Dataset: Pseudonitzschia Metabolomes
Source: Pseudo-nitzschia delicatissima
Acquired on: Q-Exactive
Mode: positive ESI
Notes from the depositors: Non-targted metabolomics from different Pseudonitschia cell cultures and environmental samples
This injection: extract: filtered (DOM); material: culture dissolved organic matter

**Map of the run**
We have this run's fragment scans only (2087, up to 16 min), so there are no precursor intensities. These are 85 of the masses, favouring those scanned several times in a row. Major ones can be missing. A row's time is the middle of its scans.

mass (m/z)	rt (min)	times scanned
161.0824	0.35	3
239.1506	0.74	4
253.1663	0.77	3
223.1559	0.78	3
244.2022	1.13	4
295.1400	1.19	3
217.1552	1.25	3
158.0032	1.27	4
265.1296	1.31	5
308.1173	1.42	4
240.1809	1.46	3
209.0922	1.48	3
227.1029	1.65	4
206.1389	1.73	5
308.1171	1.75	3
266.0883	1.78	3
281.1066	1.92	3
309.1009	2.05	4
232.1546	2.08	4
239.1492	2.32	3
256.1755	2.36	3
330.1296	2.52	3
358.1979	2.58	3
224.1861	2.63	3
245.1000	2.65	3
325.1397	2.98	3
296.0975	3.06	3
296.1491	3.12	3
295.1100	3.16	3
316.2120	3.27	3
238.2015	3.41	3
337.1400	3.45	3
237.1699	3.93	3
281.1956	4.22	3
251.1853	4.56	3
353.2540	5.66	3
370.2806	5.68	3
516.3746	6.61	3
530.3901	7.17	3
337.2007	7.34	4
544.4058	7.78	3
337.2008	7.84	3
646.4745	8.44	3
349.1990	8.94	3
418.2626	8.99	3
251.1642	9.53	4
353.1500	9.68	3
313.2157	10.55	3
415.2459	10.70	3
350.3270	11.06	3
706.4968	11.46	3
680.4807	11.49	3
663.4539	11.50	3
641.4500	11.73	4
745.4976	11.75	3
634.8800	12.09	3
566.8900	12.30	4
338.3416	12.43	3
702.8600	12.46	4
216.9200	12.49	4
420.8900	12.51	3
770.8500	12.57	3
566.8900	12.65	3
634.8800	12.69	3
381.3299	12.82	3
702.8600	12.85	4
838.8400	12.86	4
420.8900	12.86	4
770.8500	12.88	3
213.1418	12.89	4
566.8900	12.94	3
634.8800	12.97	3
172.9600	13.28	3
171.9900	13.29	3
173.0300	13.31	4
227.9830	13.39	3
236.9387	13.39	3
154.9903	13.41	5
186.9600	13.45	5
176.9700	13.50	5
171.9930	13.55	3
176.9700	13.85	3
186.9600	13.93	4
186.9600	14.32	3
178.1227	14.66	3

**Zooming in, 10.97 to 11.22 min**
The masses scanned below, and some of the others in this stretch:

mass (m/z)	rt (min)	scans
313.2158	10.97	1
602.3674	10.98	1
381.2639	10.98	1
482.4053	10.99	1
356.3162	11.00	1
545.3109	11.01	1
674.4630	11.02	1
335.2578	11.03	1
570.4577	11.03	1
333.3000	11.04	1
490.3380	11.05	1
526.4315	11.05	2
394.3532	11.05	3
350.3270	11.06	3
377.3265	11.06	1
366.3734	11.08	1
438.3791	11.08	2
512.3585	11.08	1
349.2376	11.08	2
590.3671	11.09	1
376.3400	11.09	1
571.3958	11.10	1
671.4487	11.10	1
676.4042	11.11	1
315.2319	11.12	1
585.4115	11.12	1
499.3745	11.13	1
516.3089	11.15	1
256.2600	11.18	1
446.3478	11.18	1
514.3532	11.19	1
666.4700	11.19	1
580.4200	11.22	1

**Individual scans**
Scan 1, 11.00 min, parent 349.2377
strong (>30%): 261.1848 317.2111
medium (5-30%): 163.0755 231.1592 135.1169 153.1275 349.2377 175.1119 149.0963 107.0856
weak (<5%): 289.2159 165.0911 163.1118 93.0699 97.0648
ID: Ion C21H33O4+, likely [M+H]+ of C21H32O4; structure open. Estimated probability 0.89.
Annotated peaks: 349.2377 precursor; 317.2111 C20H29O3+; 289.2159 C19H29O2+; 261.1848 C17H25O2+; 231.1592 C12H23O4+; 175.1119 C12H15O+; 165.0911 C10H13O2+; 163.1118 C11H15O+; 163.0755 C10H11O2+; 153.1275 C10H17O+; 149.0963 C10H13O+; 135.1169 C10H15+; 107.0856 C8H11+; 93.0699 C7H9+

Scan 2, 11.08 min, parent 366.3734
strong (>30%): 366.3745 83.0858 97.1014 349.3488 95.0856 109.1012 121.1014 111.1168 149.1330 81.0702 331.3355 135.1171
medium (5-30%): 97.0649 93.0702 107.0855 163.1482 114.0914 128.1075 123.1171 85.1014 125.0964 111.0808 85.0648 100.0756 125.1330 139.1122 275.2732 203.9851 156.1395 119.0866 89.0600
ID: Ion C24H48NO+, likely [M+H]+ of C24H47NO; structure open. Estimated probability 0.91. Likely class: Fatty Acyls.
Annotated peaks: 366.3745 precursor; 331.3355 C24H43+; 163.1482 C12H19+; 149.1330 C11H17+; 139.1122 C9H15O+; 135.1171 C10H15+; 128.1075 C7H14NO+; 125.1330 C9H17+; 125.0964 C8H13O+; 123.1171 C9H15+; 121.1014 C9H13+; 119.0866 C9H11+; 114.0914 C6H12NO+; 111.1168 C8H15+; 111.0808 C7H11O+; 109.1012 C8H13+; 107.0855 C8H11+; 100.0756 C5H10NO+; 97.1014 C7H13+; 97.0649 C6H9O+; 95.0856 C7H11+; 93.0702 C7H9+; 85.1014 C6H13+; 85.0648 C5H9O+; 83.0858 C6H11+; 81.0702 C6H9+

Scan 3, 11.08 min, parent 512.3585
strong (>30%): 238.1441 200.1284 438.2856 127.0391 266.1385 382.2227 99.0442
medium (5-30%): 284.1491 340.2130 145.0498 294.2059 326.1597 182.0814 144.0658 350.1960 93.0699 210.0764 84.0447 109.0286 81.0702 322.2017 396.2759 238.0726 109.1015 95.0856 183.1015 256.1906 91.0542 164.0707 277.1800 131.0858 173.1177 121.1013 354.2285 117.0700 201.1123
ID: Tentative composition C28H50NO7+. Estimated probability 0.64.
Annotated peaks: 438.2856 C24H40NO6+; 396.2759 C22H38NO5+; 382.2227 C20H32NO6+; 354.2285 C19H32NO5+; 340.2130 C18H30NO5+; 326.1597 C16H24NO6+; 322.2017 C18H28NO4+; 294.2059 C17H28NO3+; 284.1491 C14H22NO5+; 277.1800 C17H25O3+; 266.1385 C14H20NO4+; 256.1906 C14H26NO3+; 238.1441 C13H20NO3+; 210.0764 C10H12NO4+; 201.1123 C10H17O4+; 200.1284 C10H18NO3+; 183.1015 C10H15O3+; 182.0814 C9H12NO3+; 173.1177 C9H17O3+; 164.0707 C9H10NO2+; 145.0498 C6H9O4+; 144.0658 C6H10NO3+; 131.0858 C10H11+; 127.0391 C6H7O3+; 121.1013 C9H13+; 117.0700 C9H9+; 109.1015 C8H13+; 109.0286 C6H5O2+; 99.0442 C5H7O2+; 95.0856 C7H11+; 93.0699 C7H9+; 91.0542 C7H7+; 84.0447 C4H6NO+; 81.0702 C6H9+

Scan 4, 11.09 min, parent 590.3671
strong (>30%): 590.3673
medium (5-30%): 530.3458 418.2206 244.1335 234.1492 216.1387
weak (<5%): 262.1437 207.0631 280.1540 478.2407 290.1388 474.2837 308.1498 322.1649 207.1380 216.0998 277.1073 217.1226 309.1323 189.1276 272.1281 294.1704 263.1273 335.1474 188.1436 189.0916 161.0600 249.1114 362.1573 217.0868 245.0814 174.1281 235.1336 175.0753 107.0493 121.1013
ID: Candidate ion formulas, none certain: C26H57NO11P+ 0.55; C31H53NNaO8+ 0.28. Top candidate: [M+H]+ of C26H56NO11P. If C26H57NO11P+: assigned product ions: 530.3458 C24H53NO9P+, 478.2407 C18H41NO11P+, 474.2837 C20H45NO9P+, 418.2206 C16H37NO9P+, 362.1573 C12H29NO9P+, 335.1474 C11H28O9P+, 322.1649 C17H24NO5+, 309.1323 C16H21O6+, 308.1498 C16H22NO5+, 294.1704 C16H24NO4+, 290.1388 C16H20NO4+, 280.1540 C15H22NO4+, 277.1073 C15H17O5+, 272.1281 C16H18NO3+, 263.1273 C15H19O4+, 262.1437 C15H20NO3+, 249.1114 C14H17O4+, 245.0814 C14H13O4+, 244.1335 C15H18NO2+, 235.1336 C14H19O3+, 234.1492 C14H20NO2+, 217.1226 C14H17O2+, 217.0868 C13H13O3+, 216.1387 C14H18NO+, 216.0998 C6H19NO5P+, 207.1380 C13H19O2+, 189.1276 C13H17O+, 189.0916 C12H13O2+, 188.1436 C13H18N+, 174.1281 C12H16N+, 161.0600 C10H9O2+. Neutral losses: C2H4O2 to 530.3458.

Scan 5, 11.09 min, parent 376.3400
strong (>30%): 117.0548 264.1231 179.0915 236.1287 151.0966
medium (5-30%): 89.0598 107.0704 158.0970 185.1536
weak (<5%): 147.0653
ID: By mass alone: 158.0970 C11H12N+, 117.0548 C5H9O3+, 107.0704 C4H11O3+, 89.0598 C4H9O2+.

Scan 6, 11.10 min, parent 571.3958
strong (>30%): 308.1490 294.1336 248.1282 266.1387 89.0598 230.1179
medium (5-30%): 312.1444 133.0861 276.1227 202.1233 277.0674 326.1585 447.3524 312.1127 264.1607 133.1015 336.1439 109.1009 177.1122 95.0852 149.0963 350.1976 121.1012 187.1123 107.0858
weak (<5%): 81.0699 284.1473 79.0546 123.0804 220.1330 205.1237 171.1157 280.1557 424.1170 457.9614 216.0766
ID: Tentative composition C30H55N2O8+. Estimated probability 0.58.
Annotated peaks: 312.1444 C15H22NO6+; 308.1490 C16H22NO5+; 294.1336 C15H20NO5+; 280.1557 C15H22NO4+; 277.0674 C9H13N2O8+; 276.1227 C15H18NO4+; 266.1387 C14H20NO4+; 264.1607 C15H22NO3+; 248.1282 C14H18NO3+; 230.1179 C14H16NO2+; 220.1330 C13H18NO2+; 202.1233 C13H16NO+; 187.1123 C13H15O+; 149.0963 C10H13O+; 133.1015 C10H13+; 123.0804 C8H11O+; 121.1012 C9H13+; 109.1009 C8H13+; 107.0858 C8H11+; 95.0852 C7H11+; 81.0699 C6H9+; 79.0546 C6H7+

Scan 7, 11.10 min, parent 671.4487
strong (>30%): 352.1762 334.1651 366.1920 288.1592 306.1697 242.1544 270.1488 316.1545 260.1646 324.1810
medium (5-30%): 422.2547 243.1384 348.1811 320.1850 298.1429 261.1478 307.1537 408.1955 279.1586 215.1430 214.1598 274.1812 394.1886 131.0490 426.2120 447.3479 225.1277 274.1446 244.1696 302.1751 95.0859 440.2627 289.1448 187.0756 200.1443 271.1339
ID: Candidate ion formulas, none certain: C35H63N2O10+ 0.49. By mass alone: 95.0859 C7H11+.

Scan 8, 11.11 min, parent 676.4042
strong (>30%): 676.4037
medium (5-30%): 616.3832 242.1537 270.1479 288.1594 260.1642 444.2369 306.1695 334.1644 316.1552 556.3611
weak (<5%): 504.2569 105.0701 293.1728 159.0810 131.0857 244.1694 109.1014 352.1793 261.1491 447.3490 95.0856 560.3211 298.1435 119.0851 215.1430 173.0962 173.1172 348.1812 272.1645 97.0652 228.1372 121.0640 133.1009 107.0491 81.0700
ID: Neutral losses: C2H4O2 to 616.3832. By mass alone: 133.1009 C10H13+, 131.0857 C10H11+, 119.0851 C9H11+, 109.1014 C8H13+, 107.0491 C7H7O+, 105.0701 C8H9+, 97.0652 C6H9O+, 95.0856 C7H11+, 81.0700 C6H9+.

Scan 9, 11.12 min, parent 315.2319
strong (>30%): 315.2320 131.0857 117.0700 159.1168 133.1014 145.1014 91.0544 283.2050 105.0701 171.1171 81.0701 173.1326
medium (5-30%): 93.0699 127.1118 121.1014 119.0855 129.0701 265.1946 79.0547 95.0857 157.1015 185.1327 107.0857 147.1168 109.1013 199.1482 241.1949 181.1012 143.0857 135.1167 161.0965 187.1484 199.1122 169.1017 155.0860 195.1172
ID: A weak lead: FA 20:5;O methyl ester, C21H32O3, [M+H-H2O]+. Estimated probability 0.67.
Annotated peaks: 315.2320 precursor; 283.2050 C20H27O+; 265.1946 C20H25+; 241.1949 C18H25+; 199.1482 C15H19+; 199.1122 C14H15O+; 187.1484 C14H19+; 185.1327 C14H17+; 173.1326 C13H17+; 171.1171 C13H15+; 169.1017 C13H13+; 161.0965 C11H13O+; 159.1168 C12H15+; 157.1015 C12H13+; 155.0860 C12H11+; 147.1168 C11H15+; 145.1014 C11H13+; 143.0857 C11H11+; 135.1167 C10H15+; 133.1014 C10H13+; 131.0857 C10H11+; 129.0701 C10H9+; 127.1118 C8H15O+; 121.1014 C9H13+; 119.0855 C9H11+; 117.0700 C9H9+; 109.1013 C8H13+; 107.0857 C8H11+; 105.0701 C8H9+; 95.0857 C7H11+; 93.0699 C7H9+; 91.0544 C7H7+; 81.0701 C6H9+; 79.0547 C6H7+

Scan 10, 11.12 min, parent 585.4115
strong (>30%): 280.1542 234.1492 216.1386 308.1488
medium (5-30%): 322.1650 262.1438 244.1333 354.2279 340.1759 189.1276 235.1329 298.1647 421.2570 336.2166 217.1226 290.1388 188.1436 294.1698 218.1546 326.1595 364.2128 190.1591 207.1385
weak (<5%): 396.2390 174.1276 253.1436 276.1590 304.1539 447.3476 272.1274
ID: Candidate ion formulas, none certain: C31H57N2O8+ 0.47.

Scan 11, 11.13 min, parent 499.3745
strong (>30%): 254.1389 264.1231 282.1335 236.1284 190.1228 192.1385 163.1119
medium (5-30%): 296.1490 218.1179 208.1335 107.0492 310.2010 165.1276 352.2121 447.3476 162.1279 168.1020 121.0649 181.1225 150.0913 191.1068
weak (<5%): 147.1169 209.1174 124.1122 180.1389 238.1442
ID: Candidate ion formulas, none certain: C27H51N2O6+ 0.31. By mass alone: 165.1276 C11H17O+, 163.1119 C11H15O+, 162.1279 C11H16N+, 150.0913 C9H12NO+, 121.0649 C8H9O+, 107.0492 C7H7O+.

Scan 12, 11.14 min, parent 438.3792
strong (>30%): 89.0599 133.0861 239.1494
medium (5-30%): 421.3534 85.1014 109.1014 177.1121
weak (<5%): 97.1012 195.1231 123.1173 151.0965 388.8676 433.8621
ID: Ion C23H52NO6+, likely [M+NH4]+ of C23H48O6; structure open. Estimated probability 0.97. Likely class: Organooxygen compounds.
Annotated peaks: 421.3534 C23H49O6+; 239.1494 C10H23O6+; 109.1014 C8H13+; 85.1014 C6H13+

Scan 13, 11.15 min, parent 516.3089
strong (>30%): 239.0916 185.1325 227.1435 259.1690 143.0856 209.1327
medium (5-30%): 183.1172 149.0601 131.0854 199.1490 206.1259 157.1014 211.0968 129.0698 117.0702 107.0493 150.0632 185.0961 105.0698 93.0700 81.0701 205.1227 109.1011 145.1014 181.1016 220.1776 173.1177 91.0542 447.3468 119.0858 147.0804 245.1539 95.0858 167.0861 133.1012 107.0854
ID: Tentative composition C26H47NO7P+. Estimated probability 0.58.
Annotated peaks: 259.1690 C17H23O2+; 245.1539 C16H21O2+; 227.1435 C16H19O+; 211.0968 C11H15O4+; 209.1327 C16H17+; 205.1227 C13H17O2+; 199.1490 C15H19+; 185.1325 C14H17+; 185.0961 C13H13O+; 183.1172 C14H15+; 181.1016 C14H13+; 173.1177 C9H17O3+; 167.0861 C13H11+; 157.1014 C12H13+; 149.0601 C9H9O2+; 147.0804 C10H11O+; 145.1014 C11H13+; 143.0856 C11H11+; 133.1012 C10H13+; 131.0854 C10H11+; 129.0698 C10H9+; 119.0858 C9H11+; 117.0702 C9H9+; 109.1011 C8H13+; 107.0854 C8H11+; 107.0493 C7H7O+; 105.0698 C8H9+; 95.0858 C7H11+; 93.0700 C7H9+; 91.0542 C7H7+; 81.0701 C6H9+

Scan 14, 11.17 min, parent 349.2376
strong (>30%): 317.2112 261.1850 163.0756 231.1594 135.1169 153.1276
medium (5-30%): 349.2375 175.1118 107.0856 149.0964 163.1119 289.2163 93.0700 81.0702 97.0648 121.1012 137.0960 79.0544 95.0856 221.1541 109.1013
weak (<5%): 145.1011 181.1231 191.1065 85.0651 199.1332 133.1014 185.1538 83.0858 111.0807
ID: Ion C21H33O4+, likely [M+H]+ of C21H32O4; structure open. Estimated probability 0.90.
Annotated peaks: 349.2375 precursor; 317.2112 C20H29O3+; 289.2163 C19H29O2+; 261.1850 C17H25O2+; 231.1594 C12H23O4+; 221.1541 C14H21O2+; 191.1065 C12H15O2+; 181.1231 C11H17O2+; 175.1118 C12H15O+; 163.1119 C11H15O+; 163.0756 C10H11O2+; 153.1276 C10H17O+; 149.0964 C10H13O+; 145.1011 C11H13+; 137.0960 C9H13O+; 135.1169 C10H15+; 121.1012 C9H13+; 109.1013 C8H13+; 107.0856 C8H11+; 97.0648 C6H9O+; 95.0856 C7H11+; 93.0700 C7H9+; 81.0702 C6H9+; 79.0544 C6H7+

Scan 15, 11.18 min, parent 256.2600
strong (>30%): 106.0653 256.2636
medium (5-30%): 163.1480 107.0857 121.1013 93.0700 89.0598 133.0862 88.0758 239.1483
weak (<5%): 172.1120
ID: No confident match or formula.

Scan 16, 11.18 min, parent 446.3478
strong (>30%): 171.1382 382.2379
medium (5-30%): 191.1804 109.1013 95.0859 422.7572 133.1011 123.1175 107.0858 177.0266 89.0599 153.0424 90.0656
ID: Tentative composition C24H48NO6+. Estimated probability 0.63.
Annotated peaks: 191.1804 C14H23+; 171.1382 C10H19O2+; 133.1011 C10H13+; 123.1175 C9H15+; 109.1013 C8H13+; 107.0858 C8H11+; 95.0859 C7H11+

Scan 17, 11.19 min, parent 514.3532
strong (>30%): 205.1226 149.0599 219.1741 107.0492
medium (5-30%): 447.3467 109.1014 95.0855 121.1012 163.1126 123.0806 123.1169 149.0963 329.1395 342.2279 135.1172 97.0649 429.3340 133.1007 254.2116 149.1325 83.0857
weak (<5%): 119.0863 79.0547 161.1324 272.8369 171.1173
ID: Ion C31H48NO5+, likely [M+NH4]+ of C31H44O5; structure open. Estimated probability 0.84.
Candidates for C31H44O5 [M+NH4]+, with the chance of each: Cc1cc(CCC(=O)O)cc(C(C)(C)C)c1OC(=O)CCc1cc(C(C)(C)C)c(O)c(C(C)(C)C)c1, p=14%; not listed, p=86%
Annotated peaks: 447.3467 C28H47O4+; 342.2279 C18H32NO5+; 329.1395 C19H21O5+; 254.2116 C15H28NO2+; 219.1741 C15H23O+; 205.1226 C13H17O2+; 171.1173 C13H15+; 163.1126 C11H15O+; 161.1324 C12H17+; 149.1325 C11H17+; 149.0963 C10H13O+; 149.0599 C9H9O2+; 135.1172 C10H15+; 133.1007 C10H13+; 123.1169 C9H15+; 123.0806 C8H11O+; 121.1012 C9H13+; 119.0863 C9H11+; 109.1014 C8H13+; 107.0492 C7H7O+; 97.0649 C6H9O+; 95.0855 C7H11+; 83.0857 C6H11+; 79.0547 C6H7+

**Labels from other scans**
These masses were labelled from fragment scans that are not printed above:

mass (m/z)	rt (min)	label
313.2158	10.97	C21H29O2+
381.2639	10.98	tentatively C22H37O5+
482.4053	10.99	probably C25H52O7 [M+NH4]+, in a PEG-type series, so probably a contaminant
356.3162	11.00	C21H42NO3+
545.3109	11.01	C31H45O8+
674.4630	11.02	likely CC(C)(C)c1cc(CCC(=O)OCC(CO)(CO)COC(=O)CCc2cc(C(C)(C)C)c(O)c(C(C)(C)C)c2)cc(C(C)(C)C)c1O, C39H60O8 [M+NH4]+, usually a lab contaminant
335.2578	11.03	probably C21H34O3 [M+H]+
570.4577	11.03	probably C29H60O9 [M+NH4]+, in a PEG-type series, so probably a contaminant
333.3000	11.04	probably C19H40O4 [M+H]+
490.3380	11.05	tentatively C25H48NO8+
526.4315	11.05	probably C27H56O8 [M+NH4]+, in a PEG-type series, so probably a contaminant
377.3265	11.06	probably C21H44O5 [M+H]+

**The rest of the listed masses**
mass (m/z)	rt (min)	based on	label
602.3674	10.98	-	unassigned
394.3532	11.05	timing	probably [M+NH4]+ of the molecule that gives 377.3265 (C21H44O5)
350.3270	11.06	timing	probably [M+NH4]+ of the molecule that gives 333.3000 (C19H40O4)
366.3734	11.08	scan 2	probably C24H47NO [M+H]+
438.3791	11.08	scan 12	probably C23H48O6 [M+NH4]+, in a PEG-type series, so probably a contaminant
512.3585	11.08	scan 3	tentatively C28H50NO7+
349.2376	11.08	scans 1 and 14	probably C21H32O4 [M+H]+
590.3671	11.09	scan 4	unassigned
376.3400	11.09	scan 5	unassigned
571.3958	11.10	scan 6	tentatively C30H55N2O8+
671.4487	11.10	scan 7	unassigned
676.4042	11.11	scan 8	unassigned
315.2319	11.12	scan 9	tentatively FA 20:5;O methyl ester, C21H32O3 [M+H-H2O]+
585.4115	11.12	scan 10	unassigned
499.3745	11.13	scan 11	unassigned
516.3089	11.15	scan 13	tentatively C26H47NO7P+
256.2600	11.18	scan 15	unassigned
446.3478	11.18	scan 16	tentatively C24H48NO6+
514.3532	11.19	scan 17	probably C31H44O5 [M+NH4]+
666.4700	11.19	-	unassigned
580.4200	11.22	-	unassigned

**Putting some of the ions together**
- At 11.04 min, 2 masses probably come from one molecule, C19H40O4: 333.3000 [M+H]+ and 350.3270 [M+NH4]+.
- At 11.06 min, 2 masses probably come from one molecule, C21H44O5: 377.3265 [M+H]+ and 394.3532 [M+NH4]+.